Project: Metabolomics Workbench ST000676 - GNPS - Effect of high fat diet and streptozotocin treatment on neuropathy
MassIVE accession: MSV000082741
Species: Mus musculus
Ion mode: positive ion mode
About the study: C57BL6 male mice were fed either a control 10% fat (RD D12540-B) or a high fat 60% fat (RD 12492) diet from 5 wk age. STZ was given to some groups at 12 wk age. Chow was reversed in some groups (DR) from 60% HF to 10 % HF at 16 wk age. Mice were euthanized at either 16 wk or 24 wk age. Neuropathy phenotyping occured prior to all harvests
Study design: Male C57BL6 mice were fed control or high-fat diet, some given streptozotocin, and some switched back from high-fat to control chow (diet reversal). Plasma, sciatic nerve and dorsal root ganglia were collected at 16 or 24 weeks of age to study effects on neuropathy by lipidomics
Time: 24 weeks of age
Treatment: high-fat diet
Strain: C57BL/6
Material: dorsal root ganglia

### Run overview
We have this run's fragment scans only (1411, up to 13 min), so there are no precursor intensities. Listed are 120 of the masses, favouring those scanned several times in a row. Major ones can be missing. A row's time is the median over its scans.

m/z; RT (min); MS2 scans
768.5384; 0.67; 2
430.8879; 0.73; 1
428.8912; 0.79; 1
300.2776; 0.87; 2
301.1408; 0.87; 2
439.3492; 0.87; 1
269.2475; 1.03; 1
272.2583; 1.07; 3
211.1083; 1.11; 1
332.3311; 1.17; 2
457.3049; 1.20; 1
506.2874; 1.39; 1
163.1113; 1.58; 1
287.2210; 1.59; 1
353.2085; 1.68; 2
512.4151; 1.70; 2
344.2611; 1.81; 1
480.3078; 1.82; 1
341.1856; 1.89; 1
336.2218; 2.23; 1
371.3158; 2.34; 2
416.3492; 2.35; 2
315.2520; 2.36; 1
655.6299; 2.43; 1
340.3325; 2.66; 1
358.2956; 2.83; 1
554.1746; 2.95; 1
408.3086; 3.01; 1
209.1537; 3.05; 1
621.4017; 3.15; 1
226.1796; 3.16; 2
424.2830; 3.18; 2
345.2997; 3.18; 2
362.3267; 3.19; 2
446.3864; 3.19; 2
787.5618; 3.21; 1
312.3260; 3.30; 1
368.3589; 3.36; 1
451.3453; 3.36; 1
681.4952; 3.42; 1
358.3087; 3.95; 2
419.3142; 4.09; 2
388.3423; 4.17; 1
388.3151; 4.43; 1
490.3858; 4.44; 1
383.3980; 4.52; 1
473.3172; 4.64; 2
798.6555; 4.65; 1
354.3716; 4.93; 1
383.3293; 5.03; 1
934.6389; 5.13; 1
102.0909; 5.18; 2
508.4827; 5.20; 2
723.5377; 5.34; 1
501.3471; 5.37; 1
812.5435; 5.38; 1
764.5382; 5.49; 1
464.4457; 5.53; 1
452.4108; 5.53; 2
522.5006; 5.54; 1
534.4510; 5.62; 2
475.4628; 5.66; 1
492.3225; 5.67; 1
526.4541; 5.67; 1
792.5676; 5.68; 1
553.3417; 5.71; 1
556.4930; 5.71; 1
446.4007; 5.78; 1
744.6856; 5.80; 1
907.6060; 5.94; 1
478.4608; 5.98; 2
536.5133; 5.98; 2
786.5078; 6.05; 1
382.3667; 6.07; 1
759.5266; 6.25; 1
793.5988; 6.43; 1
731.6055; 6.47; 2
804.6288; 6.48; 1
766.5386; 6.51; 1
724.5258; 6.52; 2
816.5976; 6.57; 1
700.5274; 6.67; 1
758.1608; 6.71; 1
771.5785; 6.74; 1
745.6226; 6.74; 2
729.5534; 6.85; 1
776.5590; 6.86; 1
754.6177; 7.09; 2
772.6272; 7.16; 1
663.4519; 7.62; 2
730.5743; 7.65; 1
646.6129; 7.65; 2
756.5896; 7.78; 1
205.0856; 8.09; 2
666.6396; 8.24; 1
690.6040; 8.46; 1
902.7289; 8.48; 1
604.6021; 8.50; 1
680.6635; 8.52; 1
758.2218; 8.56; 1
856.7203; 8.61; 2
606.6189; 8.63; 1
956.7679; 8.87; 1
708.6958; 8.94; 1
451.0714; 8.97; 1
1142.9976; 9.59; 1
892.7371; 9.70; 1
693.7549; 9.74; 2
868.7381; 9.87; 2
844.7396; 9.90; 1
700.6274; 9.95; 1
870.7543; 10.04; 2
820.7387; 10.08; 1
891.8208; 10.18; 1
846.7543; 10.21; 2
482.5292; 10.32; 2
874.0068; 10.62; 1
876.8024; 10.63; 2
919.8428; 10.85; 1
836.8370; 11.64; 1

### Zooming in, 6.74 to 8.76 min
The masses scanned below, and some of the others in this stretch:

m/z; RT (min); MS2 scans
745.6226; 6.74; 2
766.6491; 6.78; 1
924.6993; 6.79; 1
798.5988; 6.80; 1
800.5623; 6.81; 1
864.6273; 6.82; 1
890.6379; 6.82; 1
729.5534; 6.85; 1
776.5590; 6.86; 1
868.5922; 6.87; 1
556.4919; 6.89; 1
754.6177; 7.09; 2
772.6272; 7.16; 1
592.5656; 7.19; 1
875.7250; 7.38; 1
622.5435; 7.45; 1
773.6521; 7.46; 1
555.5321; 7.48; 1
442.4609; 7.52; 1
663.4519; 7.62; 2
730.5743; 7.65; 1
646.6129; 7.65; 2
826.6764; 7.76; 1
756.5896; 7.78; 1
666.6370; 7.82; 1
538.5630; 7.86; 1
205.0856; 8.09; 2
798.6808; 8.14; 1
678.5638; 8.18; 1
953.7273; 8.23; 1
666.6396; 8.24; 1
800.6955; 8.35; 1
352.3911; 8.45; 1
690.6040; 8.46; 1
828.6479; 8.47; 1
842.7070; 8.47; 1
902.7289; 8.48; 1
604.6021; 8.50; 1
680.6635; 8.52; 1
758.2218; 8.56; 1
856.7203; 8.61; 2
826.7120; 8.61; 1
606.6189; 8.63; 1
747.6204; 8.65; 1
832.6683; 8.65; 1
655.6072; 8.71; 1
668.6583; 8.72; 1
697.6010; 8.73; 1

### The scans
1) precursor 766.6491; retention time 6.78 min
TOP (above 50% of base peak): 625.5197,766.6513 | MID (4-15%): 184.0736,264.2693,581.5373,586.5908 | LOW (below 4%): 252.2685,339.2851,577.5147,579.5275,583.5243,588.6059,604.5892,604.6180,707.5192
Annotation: Ion formula probably C46H88NO7+. A better scan would help confirm this.

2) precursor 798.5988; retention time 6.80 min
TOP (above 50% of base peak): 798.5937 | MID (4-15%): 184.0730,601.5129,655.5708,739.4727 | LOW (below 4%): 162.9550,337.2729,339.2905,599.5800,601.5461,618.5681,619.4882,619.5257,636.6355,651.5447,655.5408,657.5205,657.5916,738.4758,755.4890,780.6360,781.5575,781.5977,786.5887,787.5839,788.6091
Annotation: Ion formula probably C45H85NO8P+. Confidence 0.82. Likely class: Glycerophospholipids.
Annotated peaks:
  798.5937 C45H85NO8P+ precursor
  657.5916 C40H82O4P+
  657.5205 C38H74O6P+
  655.5408 C39H76O5P+
  651.5447 C40H76O4P+
  619.5257 C39H71O5+
  619.4882 C38H68O4P+
  339.2905 C21H39O3+
  337.2729 C21H37O3+
  184.0730 C5H15NO4P+

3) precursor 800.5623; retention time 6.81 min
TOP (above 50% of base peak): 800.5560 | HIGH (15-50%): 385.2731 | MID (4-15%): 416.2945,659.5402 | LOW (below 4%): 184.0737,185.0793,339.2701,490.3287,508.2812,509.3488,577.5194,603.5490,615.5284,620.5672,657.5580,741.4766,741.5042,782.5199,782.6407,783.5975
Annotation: The ion is C47H79NO7P+. Confidence 0.99. Likely class: Glycerophospholipids.
Annotated peaks:
  800.5560 C47H79NO7P+ precursor
  659.5402 C45H71O3+
  577.5194 C37H69O4+
  508.2812 C27H43NO6P+
  184.0737 C5H15NO4P+

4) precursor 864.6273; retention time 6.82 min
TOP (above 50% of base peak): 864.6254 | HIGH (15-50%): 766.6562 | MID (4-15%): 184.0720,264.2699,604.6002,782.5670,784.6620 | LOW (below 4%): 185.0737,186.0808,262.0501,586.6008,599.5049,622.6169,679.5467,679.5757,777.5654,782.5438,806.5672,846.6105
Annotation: Ion C46H90NO11S+, likely [M+H]+ of C46H89NO11S; structure open. Confidence 0.94. Likely class: Sphingolipids.
Annotated peaks:
  864.6254 C46H90NO11S+ precursor
  784.6620 C46H90NO8+
  782.5670 C45H82O8S+•
  782.5438 C40H80NO11S+
  766.6562 C46H88NO7+
  679.5467 C41H75O7+
  622.6169 C40H80NO3+
  604.6002 C40H78NO2+
  264.2699 C18H34N+

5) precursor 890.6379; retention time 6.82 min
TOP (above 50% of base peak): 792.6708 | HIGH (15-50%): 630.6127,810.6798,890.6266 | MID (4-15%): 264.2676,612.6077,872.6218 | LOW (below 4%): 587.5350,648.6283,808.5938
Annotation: The ion is C48H92NO11S+. Confidence 1.00.
Annotated peaks:
  872.6218 C48H90NO10S+
  810.6798 C48H92NO8+
  792.6708 C48H90NO7+
  264.2676 C18H34N+

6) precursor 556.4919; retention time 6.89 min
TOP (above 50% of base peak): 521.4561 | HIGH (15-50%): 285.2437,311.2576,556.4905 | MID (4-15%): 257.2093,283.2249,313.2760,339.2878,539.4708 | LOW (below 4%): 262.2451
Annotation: DG 30:1, C33H62O5, [M+NH4]+; diacylglycerol by its class-specific fragments.
Annotated peaks:
  556.4905 C33H66NO5+ precursor
  521.4561 C33H61O4+
  339.2878 C21H39O3+
  311.2576 C19H35O3+
  285.2437 C17H33O3+
  283.2249 C17H31O3+
  257.2093 C15H29O3+

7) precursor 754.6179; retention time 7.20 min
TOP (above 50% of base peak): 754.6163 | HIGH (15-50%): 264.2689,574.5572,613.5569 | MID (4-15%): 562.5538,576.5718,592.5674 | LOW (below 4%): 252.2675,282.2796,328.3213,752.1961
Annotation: Level 3: HexCer 18:1;O2/20:1 | C44H83NO8 | [M+H]+.
Annotated peaks:
  754.6163 C44H84NO8+ precursor
  613.5569 C41H73O3+
  592.5674 C38H74NO3+
  576.5718 C38H74NO2+
  574.5572 C38H72NO2+
  562.5538 C37H72NO2+
  328.3213 C20H42NO2+
  282.2796 C18H36NO+
  264.2689 C18H34N+
  252.2675 C17H34N+

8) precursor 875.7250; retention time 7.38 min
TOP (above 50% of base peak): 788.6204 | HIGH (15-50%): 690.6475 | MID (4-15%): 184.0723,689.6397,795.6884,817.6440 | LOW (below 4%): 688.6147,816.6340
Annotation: A weak lead: PC 41:1, C49H96NO8P, [M+NH4]+. Confidence 0.53.
Annotated peaks:
  817.6440 C45H90N2O8P+
  795.6884 C45H96O8P+
  788.6204 C44H87NO8P+
  690.6475 C41H89NO4P+
  184.0723 C5H15NO4P+

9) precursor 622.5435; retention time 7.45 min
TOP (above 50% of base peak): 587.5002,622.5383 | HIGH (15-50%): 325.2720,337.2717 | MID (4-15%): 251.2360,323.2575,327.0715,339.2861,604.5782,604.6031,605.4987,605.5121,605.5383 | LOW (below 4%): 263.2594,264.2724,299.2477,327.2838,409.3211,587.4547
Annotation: Fragments are those of a diacylglycerol. Mass fits DG 35:3, C38H68O5, as [M+NH4]+.
Annotated peaks:
  622.5383 C38H72NO5+ precursor
  605.5383 C38H71NO4+•
  605.5121 C38H69O5+
  587.5002 C38H67O4+
  337.2717 C21H37O3+
  325.2720 C20H37O3+
  323.2575 C20H35O3+
  251.2360 C17H31O+

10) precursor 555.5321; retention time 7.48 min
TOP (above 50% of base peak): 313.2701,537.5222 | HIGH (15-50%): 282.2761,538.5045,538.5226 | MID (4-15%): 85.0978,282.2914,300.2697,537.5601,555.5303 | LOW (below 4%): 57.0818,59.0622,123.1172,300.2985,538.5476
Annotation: The ion is C35H71O4+. A better scan would help confirm this.

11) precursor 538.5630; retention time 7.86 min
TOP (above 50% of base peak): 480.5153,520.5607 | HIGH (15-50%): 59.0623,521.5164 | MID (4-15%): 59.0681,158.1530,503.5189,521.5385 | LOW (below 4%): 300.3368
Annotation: Reads as inorganic or metal-containing ion. Confidence 0.80.

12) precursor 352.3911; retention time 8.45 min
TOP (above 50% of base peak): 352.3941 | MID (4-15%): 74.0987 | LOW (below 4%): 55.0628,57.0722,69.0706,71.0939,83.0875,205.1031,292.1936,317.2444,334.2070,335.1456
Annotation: Ion formula probably C24H50N+. A better scan would help confirm this.

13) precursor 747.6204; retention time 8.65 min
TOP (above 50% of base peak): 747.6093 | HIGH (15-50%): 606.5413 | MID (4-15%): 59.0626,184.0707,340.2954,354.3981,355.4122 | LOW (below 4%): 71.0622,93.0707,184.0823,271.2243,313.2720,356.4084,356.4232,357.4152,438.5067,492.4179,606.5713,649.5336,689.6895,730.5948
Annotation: Ion formula probably C45H83N2O6+. This ion alone may not settle the call. Confidence 0.59.
Annotated peaks:
  649.5336 C42H69N2O3+
  606.5413 C38H72NO4+
  313.2720 C19H37O3+
  184.0823 C5H14NO6+

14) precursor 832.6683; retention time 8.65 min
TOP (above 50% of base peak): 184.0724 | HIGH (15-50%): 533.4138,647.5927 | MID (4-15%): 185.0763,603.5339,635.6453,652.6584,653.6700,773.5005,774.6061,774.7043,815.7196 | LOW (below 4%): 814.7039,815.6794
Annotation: Ion formula probably C47H93NO8P+. What was isolated is the M+2 isotope of that ion. Confidence 0.67.

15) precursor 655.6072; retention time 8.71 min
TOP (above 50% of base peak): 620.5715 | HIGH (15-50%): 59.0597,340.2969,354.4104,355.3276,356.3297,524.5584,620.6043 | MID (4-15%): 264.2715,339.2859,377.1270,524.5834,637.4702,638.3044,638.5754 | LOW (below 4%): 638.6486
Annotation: Losses from the precursor: H2O + NH3 to 620.5715. Low-mass fragments fit 59.0597 C2H7N2+.

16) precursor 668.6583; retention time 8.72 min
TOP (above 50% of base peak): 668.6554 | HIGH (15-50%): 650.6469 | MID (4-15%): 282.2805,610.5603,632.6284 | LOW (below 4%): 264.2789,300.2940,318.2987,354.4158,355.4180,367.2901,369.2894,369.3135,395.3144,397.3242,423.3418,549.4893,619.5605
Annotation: A weak lead: Cer 42:0;O3, C42H85NO4, [M+H]+. Confidence 0.60.
Annotated peaks:
  668.6554 C42H86NO4+ precursor
  650.6469 C42H84NO3+
  282.2805 C18H36NO+

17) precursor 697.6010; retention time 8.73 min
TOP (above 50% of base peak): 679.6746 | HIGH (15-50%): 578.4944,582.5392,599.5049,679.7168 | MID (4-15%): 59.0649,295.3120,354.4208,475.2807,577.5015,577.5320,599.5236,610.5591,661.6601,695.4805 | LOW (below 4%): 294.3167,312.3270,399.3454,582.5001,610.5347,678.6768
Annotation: Reads as inorganic or metal-containing ion. A better scan would help confirm this. Confidence 0.71.

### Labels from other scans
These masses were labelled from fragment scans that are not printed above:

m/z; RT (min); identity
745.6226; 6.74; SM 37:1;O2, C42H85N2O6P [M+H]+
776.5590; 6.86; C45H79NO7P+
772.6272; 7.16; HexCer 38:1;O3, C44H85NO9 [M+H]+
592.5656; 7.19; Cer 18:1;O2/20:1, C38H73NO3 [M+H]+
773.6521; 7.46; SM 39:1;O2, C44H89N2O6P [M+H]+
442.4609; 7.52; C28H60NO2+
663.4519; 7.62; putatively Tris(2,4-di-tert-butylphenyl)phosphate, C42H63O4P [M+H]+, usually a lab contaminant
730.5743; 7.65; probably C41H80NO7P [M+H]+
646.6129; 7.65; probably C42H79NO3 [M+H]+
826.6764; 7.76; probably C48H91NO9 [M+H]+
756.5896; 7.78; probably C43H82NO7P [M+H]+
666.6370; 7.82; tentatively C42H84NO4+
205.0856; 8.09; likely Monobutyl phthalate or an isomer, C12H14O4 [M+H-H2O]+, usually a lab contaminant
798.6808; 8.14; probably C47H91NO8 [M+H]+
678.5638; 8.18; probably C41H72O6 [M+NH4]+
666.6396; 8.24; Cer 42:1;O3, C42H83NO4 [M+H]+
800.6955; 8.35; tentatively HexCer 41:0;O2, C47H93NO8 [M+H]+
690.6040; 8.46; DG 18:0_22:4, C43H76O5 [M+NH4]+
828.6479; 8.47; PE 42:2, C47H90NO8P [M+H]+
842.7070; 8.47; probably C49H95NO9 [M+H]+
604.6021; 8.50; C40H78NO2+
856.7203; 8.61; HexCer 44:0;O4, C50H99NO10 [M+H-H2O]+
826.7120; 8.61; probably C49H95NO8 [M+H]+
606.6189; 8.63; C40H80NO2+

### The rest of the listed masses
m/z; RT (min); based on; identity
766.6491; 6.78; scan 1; tentatively C46H88NO7+
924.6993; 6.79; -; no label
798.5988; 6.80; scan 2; tentatively C45H85NO8P+
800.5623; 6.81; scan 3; C47H79NO7P+
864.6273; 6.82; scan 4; probably C46H89NO11S [M+H]+
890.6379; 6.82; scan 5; C48H92NO11S+
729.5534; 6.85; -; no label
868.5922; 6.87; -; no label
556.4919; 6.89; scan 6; DG 30:1, C33H62O5 [M+NH4]+
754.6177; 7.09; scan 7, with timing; HexCer 18:1;O2/20:1, C44H83NO8 [M+H]+, though it may just be [M+H-H2O]+ of the molecule that gives 772.6272 (HexCer 38:1;O3)
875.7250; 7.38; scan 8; tentatively PC 41:1, C49H96NO8P [M+NH4]+
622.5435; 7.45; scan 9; DG 35:3, C38H68O5 [M+NH4]+
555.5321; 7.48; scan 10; probably C35H71O4+
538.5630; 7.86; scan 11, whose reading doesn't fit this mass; no label
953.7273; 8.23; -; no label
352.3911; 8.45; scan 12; tentatively C24H50N+
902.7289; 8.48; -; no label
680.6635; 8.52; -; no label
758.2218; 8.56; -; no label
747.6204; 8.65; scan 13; tentatively C45H83N2O6+
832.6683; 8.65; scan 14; perhaps an isotope peak of C47H93NO8P+
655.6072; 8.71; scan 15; no label
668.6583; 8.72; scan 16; tentatively Cer 42:0;O3, C42H85NO4 [M+H]+
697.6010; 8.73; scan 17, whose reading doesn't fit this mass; no label